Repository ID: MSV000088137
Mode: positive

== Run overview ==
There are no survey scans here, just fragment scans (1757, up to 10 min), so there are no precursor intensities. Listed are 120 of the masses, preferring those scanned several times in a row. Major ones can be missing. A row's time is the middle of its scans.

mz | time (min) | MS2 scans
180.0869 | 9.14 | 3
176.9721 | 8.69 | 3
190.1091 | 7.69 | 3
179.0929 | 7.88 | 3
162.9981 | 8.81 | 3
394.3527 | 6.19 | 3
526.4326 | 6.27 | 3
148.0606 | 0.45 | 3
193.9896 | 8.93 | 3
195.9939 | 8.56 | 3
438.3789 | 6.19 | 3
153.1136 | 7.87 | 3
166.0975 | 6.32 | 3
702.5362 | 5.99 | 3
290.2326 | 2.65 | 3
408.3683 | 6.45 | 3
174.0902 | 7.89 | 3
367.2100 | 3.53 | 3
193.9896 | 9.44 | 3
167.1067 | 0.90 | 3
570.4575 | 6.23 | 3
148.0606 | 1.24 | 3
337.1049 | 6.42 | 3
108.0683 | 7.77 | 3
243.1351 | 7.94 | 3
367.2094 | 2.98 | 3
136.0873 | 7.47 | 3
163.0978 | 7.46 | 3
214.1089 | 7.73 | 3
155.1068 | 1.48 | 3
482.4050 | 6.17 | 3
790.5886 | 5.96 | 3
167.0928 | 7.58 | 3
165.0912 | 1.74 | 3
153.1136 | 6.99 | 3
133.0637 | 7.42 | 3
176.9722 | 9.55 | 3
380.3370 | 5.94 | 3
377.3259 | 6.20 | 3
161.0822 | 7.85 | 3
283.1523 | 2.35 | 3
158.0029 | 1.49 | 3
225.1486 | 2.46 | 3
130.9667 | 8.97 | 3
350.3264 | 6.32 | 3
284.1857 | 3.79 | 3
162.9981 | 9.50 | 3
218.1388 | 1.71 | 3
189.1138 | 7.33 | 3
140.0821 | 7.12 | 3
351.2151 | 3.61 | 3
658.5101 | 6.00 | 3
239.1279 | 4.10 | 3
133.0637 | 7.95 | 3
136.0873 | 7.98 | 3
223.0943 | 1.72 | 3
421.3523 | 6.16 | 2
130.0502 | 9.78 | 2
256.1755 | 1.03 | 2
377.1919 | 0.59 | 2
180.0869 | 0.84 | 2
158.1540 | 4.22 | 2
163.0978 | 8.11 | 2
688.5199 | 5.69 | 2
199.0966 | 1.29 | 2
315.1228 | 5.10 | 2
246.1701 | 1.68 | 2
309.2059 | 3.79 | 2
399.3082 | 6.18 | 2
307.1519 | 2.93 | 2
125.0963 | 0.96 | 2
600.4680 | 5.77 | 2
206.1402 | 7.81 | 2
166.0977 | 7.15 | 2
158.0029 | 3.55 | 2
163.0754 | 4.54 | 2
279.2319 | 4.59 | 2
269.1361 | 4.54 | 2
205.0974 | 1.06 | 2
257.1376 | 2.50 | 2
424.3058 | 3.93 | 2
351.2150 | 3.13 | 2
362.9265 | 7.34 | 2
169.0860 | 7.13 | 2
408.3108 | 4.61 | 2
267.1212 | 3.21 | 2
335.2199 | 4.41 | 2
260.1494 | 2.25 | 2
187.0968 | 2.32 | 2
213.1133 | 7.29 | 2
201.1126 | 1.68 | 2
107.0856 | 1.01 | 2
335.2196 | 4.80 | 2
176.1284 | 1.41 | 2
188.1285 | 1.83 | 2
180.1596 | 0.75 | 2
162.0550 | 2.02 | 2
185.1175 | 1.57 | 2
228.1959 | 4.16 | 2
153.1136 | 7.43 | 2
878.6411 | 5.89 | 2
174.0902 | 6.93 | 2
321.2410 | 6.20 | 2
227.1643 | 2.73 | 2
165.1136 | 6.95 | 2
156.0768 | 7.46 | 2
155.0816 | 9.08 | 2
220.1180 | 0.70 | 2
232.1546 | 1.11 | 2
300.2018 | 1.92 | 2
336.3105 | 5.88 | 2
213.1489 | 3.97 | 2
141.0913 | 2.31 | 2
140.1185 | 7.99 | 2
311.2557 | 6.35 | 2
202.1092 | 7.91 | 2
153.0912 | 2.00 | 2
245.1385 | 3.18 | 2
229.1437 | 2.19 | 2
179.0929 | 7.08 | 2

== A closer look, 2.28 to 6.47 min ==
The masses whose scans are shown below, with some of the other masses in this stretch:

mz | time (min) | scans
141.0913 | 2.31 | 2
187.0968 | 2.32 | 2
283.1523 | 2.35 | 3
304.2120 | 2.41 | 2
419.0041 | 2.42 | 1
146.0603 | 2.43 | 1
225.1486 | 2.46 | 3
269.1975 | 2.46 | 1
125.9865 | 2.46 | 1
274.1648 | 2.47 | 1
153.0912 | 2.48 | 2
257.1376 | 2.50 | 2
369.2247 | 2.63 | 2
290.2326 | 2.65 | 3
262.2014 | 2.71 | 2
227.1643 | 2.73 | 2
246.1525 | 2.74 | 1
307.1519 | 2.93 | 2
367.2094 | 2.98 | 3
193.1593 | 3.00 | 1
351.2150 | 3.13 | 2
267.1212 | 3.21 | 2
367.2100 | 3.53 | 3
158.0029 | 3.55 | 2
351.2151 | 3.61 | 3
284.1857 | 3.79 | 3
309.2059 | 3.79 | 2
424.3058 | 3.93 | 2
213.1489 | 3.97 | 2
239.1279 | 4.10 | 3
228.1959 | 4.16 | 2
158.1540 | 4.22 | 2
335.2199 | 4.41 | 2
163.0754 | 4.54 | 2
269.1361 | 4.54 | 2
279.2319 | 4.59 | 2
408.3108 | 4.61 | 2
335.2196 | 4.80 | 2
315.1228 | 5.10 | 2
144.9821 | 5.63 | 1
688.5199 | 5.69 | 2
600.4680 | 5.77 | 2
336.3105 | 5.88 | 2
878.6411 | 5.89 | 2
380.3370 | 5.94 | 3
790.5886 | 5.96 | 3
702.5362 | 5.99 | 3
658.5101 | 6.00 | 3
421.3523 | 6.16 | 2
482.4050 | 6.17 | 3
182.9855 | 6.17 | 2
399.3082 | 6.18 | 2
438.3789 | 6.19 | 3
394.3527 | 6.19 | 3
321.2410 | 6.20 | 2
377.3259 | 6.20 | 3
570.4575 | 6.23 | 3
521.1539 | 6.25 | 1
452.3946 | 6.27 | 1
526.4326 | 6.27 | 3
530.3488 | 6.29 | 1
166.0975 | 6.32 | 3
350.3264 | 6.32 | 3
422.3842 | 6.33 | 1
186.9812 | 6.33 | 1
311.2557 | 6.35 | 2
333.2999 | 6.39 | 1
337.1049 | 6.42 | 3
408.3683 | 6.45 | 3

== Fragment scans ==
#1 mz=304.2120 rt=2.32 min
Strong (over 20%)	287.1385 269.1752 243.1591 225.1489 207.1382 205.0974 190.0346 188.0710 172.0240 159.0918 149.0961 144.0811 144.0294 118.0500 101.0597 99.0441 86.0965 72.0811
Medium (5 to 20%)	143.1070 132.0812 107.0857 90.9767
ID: Tentative composition C15H30NO5+. This scan alone may not settle the call. Estimated probability 0.80.
Fragment ions:
  m/z 269.1752 C15H25O4+
  m/z 243.1591 C13H23O4+
  m/z 225.1489 C13H21O3+
  m/z 207.1382 C13H19O2+
  m/z 149.0961 C10H13O+
  m/z 143.1070 C8H15O2+
  m/z 107.0857 C8H11+
  m/z 101.0597 C5H9O2+
  m/z 99.0441 C5H7O2+

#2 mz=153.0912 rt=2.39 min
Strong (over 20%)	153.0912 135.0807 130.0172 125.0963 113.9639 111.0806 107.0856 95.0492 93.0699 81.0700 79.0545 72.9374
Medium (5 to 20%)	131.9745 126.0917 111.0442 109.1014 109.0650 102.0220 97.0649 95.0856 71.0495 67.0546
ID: C9H13O2+; most likely C9H12O2 as [M+H]+. No structure assigned. Estimated probability 0.79.
Chance of each structure for C9H12O2 [M+H]+:
  2-Propenyl 2,4-hexadienoate, C=CCOC(=O)C=CC=CC: 8%
  4-(5-methyl-2-furanyl)-2-butanone, CC(=O)CCc1ccc(C)o1: 3%
  something else: 89%
Fragment ions:
  m/z 153.0912 C9H13O2+ (precursor)
  m/z 135.0807 C9H11O+
  m/z 125.0963 C8H13O+
  m/z 111.0806 C7H11O+
  m/z 111.0442 C6H7O2+
  m/z 109.1014 C8H13+
  m/z 109.0650 C7H9O+
  m/z 107.0856 C8H11+
  m/z 97.0649 C6H9O+
  m/z 95.0856 C7H11+
  m/z 95.0492 C6H7O+
  m/z 93.0699 C7H9+
  m/z 81.0700 C6H9+
  m/z 79.0545 C6H7+
  m/z 71.0495 C4H7O+
  m/z 67.0546 C5H7+

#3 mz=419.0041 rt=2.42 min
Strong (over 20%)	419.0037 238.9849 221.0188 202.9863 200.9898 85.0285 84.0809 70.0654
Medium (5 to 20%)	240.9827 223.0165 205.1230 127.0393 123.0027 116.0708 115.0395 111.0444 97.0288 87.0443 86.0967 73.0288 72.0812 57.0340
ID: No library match. No formula scored well. Fragments with one fitting formula: 127.0393 C6H7O3+, 116.0708 C5H10NO2+, 115.0395 C5H7O3+, 111.0444 C6H7O2+, 97.0288 C5H5O2+, 87.0443 C4H7O2+, 86.0967 C5H12N+, 85.0285 C4H5O2+, 84.0809 C5H10N+, 73.0288 C3H5O2+, 72.0812 C4H10N+, 70.0654 C4H8N+, 57.0340 C3H5O+.

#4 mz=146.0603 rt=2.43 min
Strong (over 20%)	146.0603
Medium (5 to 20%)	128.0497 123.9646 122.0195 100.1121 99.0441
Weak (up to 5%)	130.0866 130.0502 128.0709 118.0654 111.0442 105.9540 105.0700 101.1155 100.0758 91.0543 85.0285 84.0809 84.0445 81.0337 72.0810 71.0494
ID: Tentative composition C9H8NO+.

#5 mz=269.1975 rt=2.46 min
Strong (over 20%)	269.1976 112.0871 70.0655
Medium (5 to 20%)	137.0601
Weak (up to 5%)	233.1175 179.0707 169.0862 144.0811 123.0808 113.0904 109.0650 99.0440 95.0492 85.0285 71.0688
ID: Tentative composition C13H25N4O2+. Estimated probability 0.71.
Fragment ions:
  m/z 269.1976 C13H25N4O2+ (precursor)
  m/z 137.0601 C8H9O2+
  m/z 123.0808 C8H11O+
  m/z 112.0871 C5H10N3+
  m/z 70.0655 C4H8N+

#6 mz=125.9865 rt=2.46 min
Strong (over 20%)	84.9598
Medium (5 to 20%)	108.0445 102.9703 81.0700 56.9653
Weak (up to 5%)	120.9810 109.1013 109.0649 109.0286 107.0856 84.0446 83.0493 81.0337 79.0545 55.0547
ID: Probably not a sample metabolite as such: calcium adduct ion, CaC3H4NO2+. Estimated probability 0.65.

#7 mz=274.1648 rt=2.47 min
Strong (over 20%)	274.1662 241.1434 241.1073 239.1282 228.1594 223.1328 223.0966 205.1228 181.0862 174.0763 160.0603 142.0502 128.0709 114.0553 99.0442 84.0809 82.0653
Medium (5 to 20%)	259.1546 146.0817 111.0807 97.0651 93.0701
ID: C13H24NO5+; most likely C13H23NO5 as [M+H]+. No structure assigned. This scan alone may not settle the call. Estimated probability 0.76.
Chance of each structure for C13H23NO5 [M+H]+:
  CC(C)(C)OC(=O)N1CCCC(C(=O)OCCO)C1 (in silico): 11%
  something else: 89%
Fragment ions:
  m/z 274.1662 C13H24NO5+ (precursor)
  m/z 239.1282 C13H19O4+
  m/z 228.1594 C12H22NO3+
  m/z 181.0862 C10H13O3+
  m/z 174.0763 C7H12NO4+
  m/z 160.0603 C6H10NO4+
  m/z 146.0817 C6H12NO3+
  m/z 142.0502 C6H8NO3+
  m/z 128.0709 C6H10NO2+
  m/z 114.0553 C5H8NO2+
  m/z 111.0807 C7H11O+
  m/z 99.0442 C5H7O2+
  m/z 97.0651 C6H9O+
  m/z 93.0701 C7H9+
  m/z 84.0809 C5H10N+
  m/z 82.0653 C5H8N+

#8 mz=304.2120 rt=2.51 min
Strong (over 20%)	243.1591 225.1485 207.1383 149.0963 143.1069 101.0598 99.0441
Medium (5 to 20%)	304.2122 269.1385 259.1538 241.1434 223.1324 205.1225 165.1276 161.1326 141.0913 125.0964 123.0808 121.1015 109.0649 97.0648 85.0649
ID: Tentative composition C15H30NO5+. Estimated probability 0.59.
Fragment ions:
  m/z 304.2122 C15H30NO5+ (precursor)
  m/z 259.1538 C13H23O5+
  m/z 243.1591 C13H23O4+
  m/z 241.1434 C13H21O4+
  m/z 225.1485 C13H21O3+
  m/z 223.1324 C13H19O3+
  m/z 207.1383 C13H19O2+
  m/z 205.1225 C13H17O2+
  m/z 165.1276 C11H17O+
  m/z 161.1326 C12H17+
  m/z 149.0963 C10H13O+
  m/z 143.1069 C8H15O2+
  m/z 141.0913 C8H13O2+
  m/z 125.0964 C8H13O+
  m/z 123.0808 C8H11O+
  m/z 121.1015 C9H13+
  m/z 109.0649 C7H9O+
  m/z 101.0598 C5H9O2+
  m/z 99.0441 C5H7O2+
  m/z 97.0648 C6H9O+
  m/z 85.0649 C5H9O+

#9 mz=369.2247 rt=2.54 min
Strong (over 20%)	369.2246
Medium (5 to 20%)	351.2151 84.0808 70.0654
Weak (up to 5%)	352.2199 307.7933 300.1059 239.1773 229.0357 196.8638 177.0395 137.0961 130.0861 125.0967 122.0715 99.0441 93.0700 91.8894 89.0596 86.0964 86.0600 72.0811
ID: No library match. Tentative formulas, best first: C16H29N6O4+, score 0.80. Top candidate: [M+H]+ of C16H28N6O4. Assuming C16H29N6O4+: assigned ions: 351.2151 C16H27N6O3+, 137.0961 C9H13O+, 130.0861 C6H12NO2+, 125.0967 C8H13O+, 122.0715 C6H8N3+, 99.0441 C5H7O2+, 93.0700 C7H9+, 86.0964 C5H12N+, 86.0600 C4H8NO+, 84.0808 C5H10N+, 72.0811 C4H10N+, 70.0654 C4H8N+. Neutral losses: H2O to 351.2151.

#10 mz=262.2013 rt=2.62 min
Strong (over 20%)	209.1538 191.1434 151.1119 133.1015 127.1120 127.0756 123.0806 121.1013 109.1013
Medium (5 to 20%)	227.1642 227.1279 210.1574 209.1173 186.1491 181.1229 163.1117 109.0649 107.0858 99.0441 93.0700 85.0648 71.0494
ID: C13H28NO4+; most likely C13H24O4 as [M+NH4]+. No structure assigned. Estimated probability 0.89.
Fragment ions:
  m/z 227.1642 C13H23O3+
  m/z 209.1538 C13H21O2+
  m/z 191.1434 C13H19O+
  m/z 186.1491 C10H20NO2+
  m/z 181.1229 C11H17O2+
  m/z 163.1117 C11H15O+
  m/z 151.1119 C10H15O+
  m/z 133.1015 C10H13+
  m/z 127.1120 C8H15O+
  m/z 127.0756 C7H11O2+
  m/z 123.0806 C8H11O+
  m/z 121.1013 C9H13+
  m/z 109.1013 C8H13+
  m/z 109.0649 C7H9O+
  m/z 107.0858 C8H11+
  m/z 99.0441 C5H7O2+
  m/z 93.0700 C7H9+
  m/z 85.0648 C5H9O+
  m/z 71.0494 C4H7O+

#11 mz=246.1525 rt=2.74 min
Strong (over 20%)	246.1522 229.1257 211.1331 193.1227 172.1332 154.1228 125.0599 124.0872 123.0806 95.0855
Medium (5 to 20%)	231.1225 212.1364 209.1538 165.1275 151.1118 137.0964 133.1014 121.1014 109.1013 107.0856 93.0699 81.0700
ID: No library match. No formula scored well. Neutral losses: NH3 to 229.1257. Fragments with one fitting formula: 172.1332 C9H18NO2+, 154.1228 C9H16NO+, 109.1013 C8H13+, 95.0855 C7H11+, 81.0700 C6H9+.

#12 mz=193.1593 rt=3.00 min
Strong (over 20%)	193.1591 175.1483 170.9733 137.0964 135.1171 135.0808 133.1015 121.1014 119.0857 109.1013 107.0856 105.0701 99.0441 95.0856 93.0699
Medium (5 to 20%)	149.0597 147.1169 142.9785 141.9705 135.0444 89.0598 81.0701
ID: C13H21O+; most likely C13H20O as [M+H]+. No structure assigned. Estimated probability 0.75.
Chance of each structure for C13H20O [M+H]+:
  Ionone, CC(=O)C=CC1C(C)=CCCC1(C)C: 9%
  1-(3-methyl-6-prop-1-en-2-ylcyclohex-2-en-1-yl)propan-2-one, C=C(C)C1CCC(C)=CC1CC(C)=O: 5%
  pseudoionone, CC(=O)C=CC=C(C)CCC=C(C)C: 4%
  something else: 82%
Fragment ions:
  m/z 193.1591 C13H21O+ (precursor)
  m/z 175.1483 C13H19+
  m/z 147.1169 C11H15+
  m/z 137.0964 C9H13O+
  m/z 135.1171 C10H15+
  m/z 135.0808 C9H11O+
  m/z 133.1015 C10H13+
  m/z 121.1014 C9H13+
  m/z 119.0857 C9H11+
  m/z 109.1013 C8H13+
  m/z 107.0856 C8H11+
  m/z 105.0701 C8H9+
  m/z 95.0856 C7H11+
  m/z 93.0699 C7H9+
  m/z 81.0701 C6H9+

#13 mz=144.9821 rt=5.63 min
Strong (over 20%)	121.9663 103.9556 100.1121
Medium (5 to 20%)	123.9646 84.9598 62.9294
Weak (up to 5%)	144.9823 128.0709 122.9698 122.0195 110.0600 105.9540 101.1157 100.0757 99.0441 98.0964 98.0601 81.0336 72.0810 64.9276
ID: Likely inorganic or metal-containing ion. This scan alone may not settle the call. Estimated probability 0.78.

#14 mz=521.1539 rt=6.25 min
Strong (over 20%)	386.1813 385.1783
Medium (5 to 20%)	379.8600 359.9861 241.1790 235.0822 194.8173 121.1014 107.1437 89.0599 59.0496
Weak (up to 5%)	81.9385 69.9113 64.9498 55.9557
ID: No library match. No formula scored well. Fragments with one fitting formula: 121.1014 C9H13+, 89.0599 C4H9O2+, 59.0496 C3H7O+.

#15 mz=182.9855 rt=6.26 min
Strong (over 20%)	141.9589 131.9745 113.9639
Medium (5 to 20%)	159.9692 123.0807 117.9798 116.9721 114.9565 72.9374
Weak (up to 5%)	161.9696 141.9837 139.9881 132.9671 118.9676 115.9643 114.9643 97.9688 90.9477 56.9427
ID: Likely inorganic or metal-containing ion. Estimated probability 0.80.

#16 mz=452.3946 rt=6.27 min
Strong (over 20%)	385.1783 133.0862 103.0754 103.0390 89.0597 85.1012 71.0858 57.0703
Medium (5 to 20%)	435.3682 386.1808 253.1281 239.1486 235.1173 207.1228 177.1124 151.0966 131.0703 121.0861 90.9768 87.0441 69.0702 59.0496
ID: Tentatively CCCCCCCCCCCCCCOCCOCCOCCOCCOCCO or a related isomer (C24H50O6, [M+NH4]+). Estimated probability 0.57.
Fragment ions:
  m/z 435.3682 C24H51O6+
  m/z 239.1486 C10H23O6+
  m/z 207.1228 C9H19O5+
  m/z 151.0966 C6H15O4+
  m/z 131.0703 C6H11O3+
  m/z 121.0861 C5H13O3+
  m/z 103.0754 C5H11O2+
  m/z 103.0390 C4H7O3+
  m/z 87.0441 C4H7O2+
  m/z 85.1012 C6H13+
  m/z 71.0858 C5H11+
  m/z 69.0702 C5H9+
  m/z 59.0496 C3H7O+
  m/z 57.0703 C4H9+

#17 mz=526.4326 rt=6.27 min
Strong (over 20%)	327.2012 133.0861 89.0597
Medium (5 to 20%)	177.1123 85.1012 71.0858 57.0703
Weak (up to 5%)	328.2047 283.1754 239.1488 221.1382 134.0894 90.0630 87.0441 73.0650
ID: Tentatively CCCCCCCCCCCCCOCCOCCOCCOCCOCCOCCOCCO or a related isomer (C27H56O8, [M+NH4]+). Estimated probability 0.69.
Fragment ions:
  m/z 327.2012 C14H31O8+
  m/z 85.1012 C6H13+
  m/z 71.0858 C5H11+
  m/z 57.0703 C4H9+

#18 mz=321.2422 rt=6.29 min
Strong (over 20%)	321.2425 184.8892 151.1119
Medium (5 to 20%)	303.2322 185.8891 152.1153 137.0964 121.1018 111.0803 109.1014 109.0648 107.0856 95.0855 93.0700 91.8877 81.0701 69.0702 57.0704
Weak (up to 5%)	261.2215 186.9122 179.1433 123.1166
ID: Composition C20H33O3+; not identified further. Estimated probability 1.00.
Fragment ions:
  m/z 321.2425 C20H33O3+ (precursor)
  m/z 303.2322 C20H31O2+
  m/z 261.2215 C18H29O+
  m/z 179.1433 C12H19O+
  m/z 151.1119 C10H15O+
  m/z 137.0964 C9H13O+
  m/z 123.1166 C9H15+
  m/z 121.1018 C9H13+
  m/z 111.0803 C7H11O+
  m/z 109.1014 C8H13+
  m/z 109.0648 C7H9O+
  m/z 107.0856 C8H11+
  m/z 95.0855 C7H11+
  m/z 93.0700 C7H9+
  m/z 81.0701 C6H9+
  m/z 69.0702 C5H9+
  m/z 57.0704 C4H9+

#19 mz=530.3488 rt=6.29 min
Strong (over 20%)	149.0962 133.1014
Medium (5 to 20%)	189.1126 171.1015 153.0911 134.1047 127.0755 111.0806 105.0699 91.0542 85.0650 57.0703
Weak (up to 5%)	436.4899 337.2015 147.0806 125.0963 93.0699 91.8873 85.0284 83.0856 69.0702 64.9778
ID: C31H48NO6+; most likely C31H44O6 as [M+NH4]+. No structure assigned. Estimated probability 0.88. Likely class: Benzene and substituted derivatives.
Fragment ions:
  m/z 189.1126 C9H17O4+
  m/z 171.1015 C9H15O3+
  m/z 153.0911 C9H13O2+
  m/z 149.0962 C10H13O+
  m/z 147.0806 C10H11O+
  m/z 133.1014 C10H13+
  m/z 127.0755 C7H11O2+
  m/z 111.0806 C7H11O+
  m/z 105.0699 C8H9+
  m/z 91.0542 C7H7+
  m/z 85.0650 C5H9O+
  m/z 57.0703 C4H9+

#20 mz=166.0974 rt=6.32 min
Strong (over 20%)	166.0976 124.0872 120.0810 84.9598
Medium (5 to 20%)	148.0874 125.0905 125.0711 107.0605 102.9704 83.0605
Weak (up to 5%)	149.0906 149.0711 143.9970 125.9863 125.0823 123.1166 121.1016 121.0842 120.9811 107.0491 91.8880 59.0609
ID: C8H12N3O+; most likely C8H11N3O as [M+H]+. No structure assigned. Estimated probability 0.75.
Fragment ions:
  m/z 166.0976 C8H12N3O+ (precursor)
  m/z 148.0874 C8H10N3+
  m/z 125.0711 C6H9N2O+
  m/z 124.0872 C6H10N3+
  m/z 107.0605 C6H7N2+
  m/z 83.0605 C4H7N2+

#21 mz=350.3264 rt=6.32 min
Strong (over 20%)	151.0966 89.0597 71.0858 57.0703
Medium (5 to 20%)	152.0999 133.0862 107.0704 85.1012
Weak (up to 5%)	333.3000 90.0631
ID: Tentatively 2-[2-(2-tridecoxyethoxy)ethoxy]ethanol, CCCCCCCCCCCCCOCCOCCOCCO or a related isomer (C19H40O4, [M+NH4]+). Estimated probability 0.59. Likely class: Organooxygen compounds.
Fragment ions:
  m/z 333.3000 C19H41O4+
  m/z 151.0966 C6H15O4+
  m/z 107.0704 C4H11O3+
  m/z 85.1012 C6H13+
  m/z 71.0858 C5H11+
  m/z 57.0703 C4H9+

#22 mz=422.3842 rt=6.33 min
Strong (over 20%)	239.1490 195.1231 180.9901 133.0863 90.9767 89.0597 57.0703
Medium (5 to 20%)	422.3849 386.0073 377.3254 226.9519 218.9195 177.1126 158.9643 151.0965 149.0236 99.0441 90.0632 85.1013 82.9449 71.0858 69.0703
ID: Tentatively 2-[2-[2-(2-pentadecoxyethoxy)ethoxy]ethoxy]ethanol, CCCCCCCCCCCCCCCOCCOCCOCCOCCO or a related isomer (C23H48O5, [M+NH4]+). Estimated probability 0.55. Likely class: Organooxygen compounds.
Fragment ions:
  m/z 422.3849 C23H52NO5+ (precursor)
  m/z 195.1231 C8H19O5+
  m/z 151.0965 C6H15O4+
  m/z 99.0441 C5H7O2+
  m/z 85.1013 C6H13+
  m/z 71.0858 C5H11+
  m/z 69.0703 C5H9+
  m/z 57.0703 C4H9+

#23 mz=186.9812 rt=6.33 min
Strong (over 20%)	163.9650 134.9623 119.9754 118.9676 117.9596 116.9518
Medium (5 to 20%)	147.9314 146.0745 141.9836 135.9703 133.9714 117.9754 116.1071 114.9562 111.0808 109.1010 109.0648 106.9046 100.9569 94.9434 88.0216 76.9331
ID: Likely inorganic or metal-containing ion. Estimated probability 0.80.

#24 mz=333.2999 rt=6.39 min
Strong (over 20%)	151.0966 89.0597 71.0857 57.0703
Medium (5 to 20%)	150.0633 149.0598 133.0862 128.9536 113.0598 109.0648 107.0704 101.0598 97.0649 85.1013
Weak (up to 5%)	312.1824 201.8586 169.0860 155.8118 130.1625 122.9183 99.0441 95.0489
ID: Appears at about the same time as scan 21, and together they fit one molecule, C19H40O4, as [M+NH4]+ there and [M+H]+ here. Tentatively 2-[2-(2-tridecoxyethoxy)ethoxy]ethanol, CCCCCCCCCCCCCOCCOCCOCCO or a related isomer (C19H40O4, [M+H]+). Estimated probability 0.64. Likely class: Organooxygen compounds.
Fragment ions:
  m/z 151.0966 C6H15O4+
  m/z 113.0598 C6H9O2+
  m/z 109.0648 C7H9O+
  m/z 107.0704 C4H11O3+
  m/z 101.0598 C5H9O2+
  m/z 99.0441 C5H7O2+
  m/z 97.0649 C6H9O+
  m/z 95.0489 C6H7O+
  m/z 85.1013 C6H13+
  m/z 71.0857 C5H11+
  m/z 57.0703 C4H9+

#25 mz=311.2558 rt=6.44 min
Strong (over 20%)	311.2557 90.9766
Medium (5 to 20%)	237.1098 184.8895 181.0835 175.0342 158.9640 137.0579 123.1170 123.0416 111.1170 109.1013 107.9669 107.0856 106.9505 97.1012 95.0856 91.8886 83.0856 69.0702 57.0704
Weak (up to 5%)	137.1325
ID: Composition C17H36NaO3+; not identified further. Another ion of the same compound would help confirm this.

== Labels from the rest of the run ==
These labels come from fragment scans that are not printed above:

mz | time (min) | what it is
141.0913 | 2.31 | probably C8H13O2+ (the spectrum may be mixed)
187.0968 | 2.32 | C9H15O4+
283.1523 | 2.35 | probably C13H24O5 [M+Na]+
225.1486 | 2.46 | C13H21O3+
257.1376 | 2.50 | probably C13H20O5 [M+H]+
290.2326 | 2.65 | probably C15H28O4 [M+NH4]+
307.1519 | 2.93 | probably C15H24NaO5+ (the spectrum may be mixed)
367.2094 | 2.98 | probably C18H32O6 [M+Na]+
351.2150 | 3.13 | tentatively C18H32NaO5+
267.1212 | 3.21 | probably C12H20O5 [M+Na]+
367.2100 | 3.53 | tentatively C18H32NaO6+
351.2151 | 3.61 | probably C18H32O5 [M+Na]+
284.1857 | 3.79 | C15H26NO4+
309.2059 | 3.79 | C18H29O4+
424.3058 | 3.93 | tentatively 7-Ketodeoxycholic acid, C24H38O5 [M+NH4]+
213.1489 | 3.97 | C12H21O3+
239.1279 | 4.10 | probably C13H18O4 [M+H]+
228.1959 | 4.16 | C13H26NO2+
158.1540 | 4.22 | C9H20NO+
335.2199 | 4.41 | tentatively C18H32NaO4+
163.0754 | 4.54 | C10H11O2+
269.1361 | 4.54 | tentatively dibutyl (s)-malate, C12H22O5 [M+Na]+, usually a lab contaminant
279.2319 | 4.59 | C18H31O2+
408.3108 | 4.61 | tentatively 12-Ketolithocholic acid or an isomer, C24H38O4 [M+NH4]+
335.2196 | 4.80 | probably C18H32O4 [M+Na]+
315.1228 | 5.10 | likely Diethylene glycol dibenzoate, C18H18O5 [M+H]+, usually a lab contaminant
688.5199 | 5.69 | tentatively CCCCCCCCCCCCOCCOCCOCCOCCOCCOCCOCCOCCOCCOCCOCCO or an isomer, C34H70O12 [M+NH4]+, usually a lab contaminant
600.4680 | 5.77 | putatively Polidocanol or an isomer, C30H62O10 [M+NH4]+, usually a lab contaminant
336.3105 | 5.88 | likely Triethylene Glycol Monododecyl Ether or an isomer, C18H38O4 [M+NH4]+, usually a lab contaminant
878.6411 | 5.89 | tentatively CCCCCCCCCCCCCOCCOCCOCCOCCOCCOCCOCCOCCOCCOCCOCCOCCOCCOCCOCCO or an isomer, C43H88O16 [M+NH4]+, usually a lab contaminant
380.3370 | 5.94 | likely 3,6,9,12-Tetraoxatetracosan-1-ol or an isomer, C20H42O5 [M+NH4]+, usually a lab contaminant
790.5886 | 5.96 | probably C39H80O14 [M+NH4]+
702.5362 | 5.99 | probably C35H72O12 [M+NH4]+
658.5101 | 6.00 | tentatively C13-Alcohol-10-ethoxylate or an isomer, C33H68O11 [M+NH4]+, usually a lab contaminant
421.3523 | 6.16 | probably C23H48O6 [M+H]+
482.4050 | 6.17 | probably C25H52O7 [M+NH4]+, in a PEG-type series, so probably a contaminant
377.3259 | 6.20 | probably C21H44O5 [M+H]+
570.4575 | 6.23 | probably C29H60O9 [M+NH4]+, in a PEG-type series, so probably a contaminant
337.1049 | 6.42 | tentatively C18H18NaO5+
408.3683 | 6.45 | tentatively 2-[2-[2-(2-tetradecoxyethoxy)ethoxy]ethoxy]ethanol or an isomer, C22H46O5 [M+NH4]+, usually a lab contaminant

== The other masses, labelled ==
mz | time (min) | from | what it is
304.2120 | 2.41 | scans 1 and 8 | tentatively C15H30NO5+
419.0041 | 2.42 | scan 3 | not assigned
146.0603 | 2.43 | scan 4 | tentatively C9H8NO+
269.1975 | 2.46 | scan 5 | tentatively C13H25N4O2+
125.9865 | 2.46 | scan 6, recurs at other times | probably a calcium adduct ion (perhaps background, or a peak's tail)
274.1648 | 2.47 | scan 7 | probably C13H23NO5 [M+H]+
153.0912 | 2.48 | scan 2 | probably C9H12O2 [M+H]+
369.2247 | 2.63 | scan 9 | not assigned
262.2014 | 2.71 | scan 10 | probably C13H24O4 [M+NH4]+
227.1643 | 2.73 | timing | probably [M+H-H2O]+ of the molecule that gives 262.2014 (C13H24O4)
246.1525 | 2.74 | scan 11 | not assigned
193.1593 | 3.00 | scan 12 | probably C13H20O [M+H]+
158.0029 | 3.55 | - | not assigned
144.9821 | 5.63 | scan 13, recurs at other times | probably an inorganic or metal-containing ion (perhaps background, or a peak's tail)
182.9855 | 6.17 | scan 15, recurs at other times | probably an inorganic or metal-containing ion (perhaps background, or a peak's tail)
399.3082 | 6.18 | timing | probably [M+Na]+ of the molecule that gives 377.3259 (C21H44O5)
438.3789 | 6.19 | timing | probably [M+NH4]+ of the molecule that gives 421.3523 (C23H48O6)
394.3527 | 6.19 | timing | probably [M+NH4]+ of the molecule that gives 377.3259 (C21H44O5)
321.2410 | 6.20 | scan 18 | C20H33O3+
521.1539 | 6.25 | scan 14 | not assigned
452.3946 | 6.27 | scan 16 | tentatively CCCCCCCCCCCCCCOCCOCCOCCOCCOCCO or an isomer, C24H50O6 [M+NH4]+, usually a lab contaminant
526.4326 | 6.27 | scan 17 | tentatively CCCCCCCCCCCCCOCCOCCOCCOCCOCCOCCOCCO or an isomer, C27H56O8 [M+NH4]+, usually a lab contaminant
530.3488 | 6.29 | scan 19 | probably C31H44O6 [M+NH4]+
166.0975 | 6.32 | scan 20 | probably C8H11N3O [M+H]+
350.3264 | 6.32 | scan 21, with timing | probably [M+NH4]+ of the molecule that gives 333.2999 (tentatively 2-[2-(2-tridecoxyethoxy)ethoxy]ethanol or an isomer), usually a lab contaminant
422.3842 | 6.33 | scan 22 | tentatively 2-[2-[2-(2-pentadecoxyethoxy)ethoxy]ethoxy]ethanol or an isomer, C23H48O5 [M+NH4]+, usually a lab contaminant
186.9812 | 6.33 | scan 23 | probably an inorganic or metal-containing ion
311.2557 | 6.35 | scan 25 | probably C17H36NaO3+
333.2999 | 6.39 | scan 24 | tentatively 2-[2-(2-tridecoxyethoxy)ethoxy]ethanol or an isomer, C19H40O4 [M+H]+, usually a lab contaminant

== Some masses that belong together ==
- At 2.71 min, 2 masses probably come from one molecule, C13H24O4: 262.2014 [M+NH4]+ and 227.1643 [M+H-H2O]+.
- At 6.16 min, 2 masses probably come from one molecule, C23H48O6: 421.3523 [M+H]+ and 438.3789 [M+NH4]+.
- At 6.20 min, 3 masses probably come from one molecule, C21H44O5: 377.3259 [M+H]+, 399.3082 [M+Na]+ and 394.3527 [M+NH4]+.
- At 6.39 min, 2 masses probably come from one molecule, tentatively 2-[2-(2-tridecoxyethoxy)ethoxy]ethanol or an isomer (C19H40O4), usually a lab contaminant: 333.2999 [M+H]+ and 350.3264 [M+NH4]+.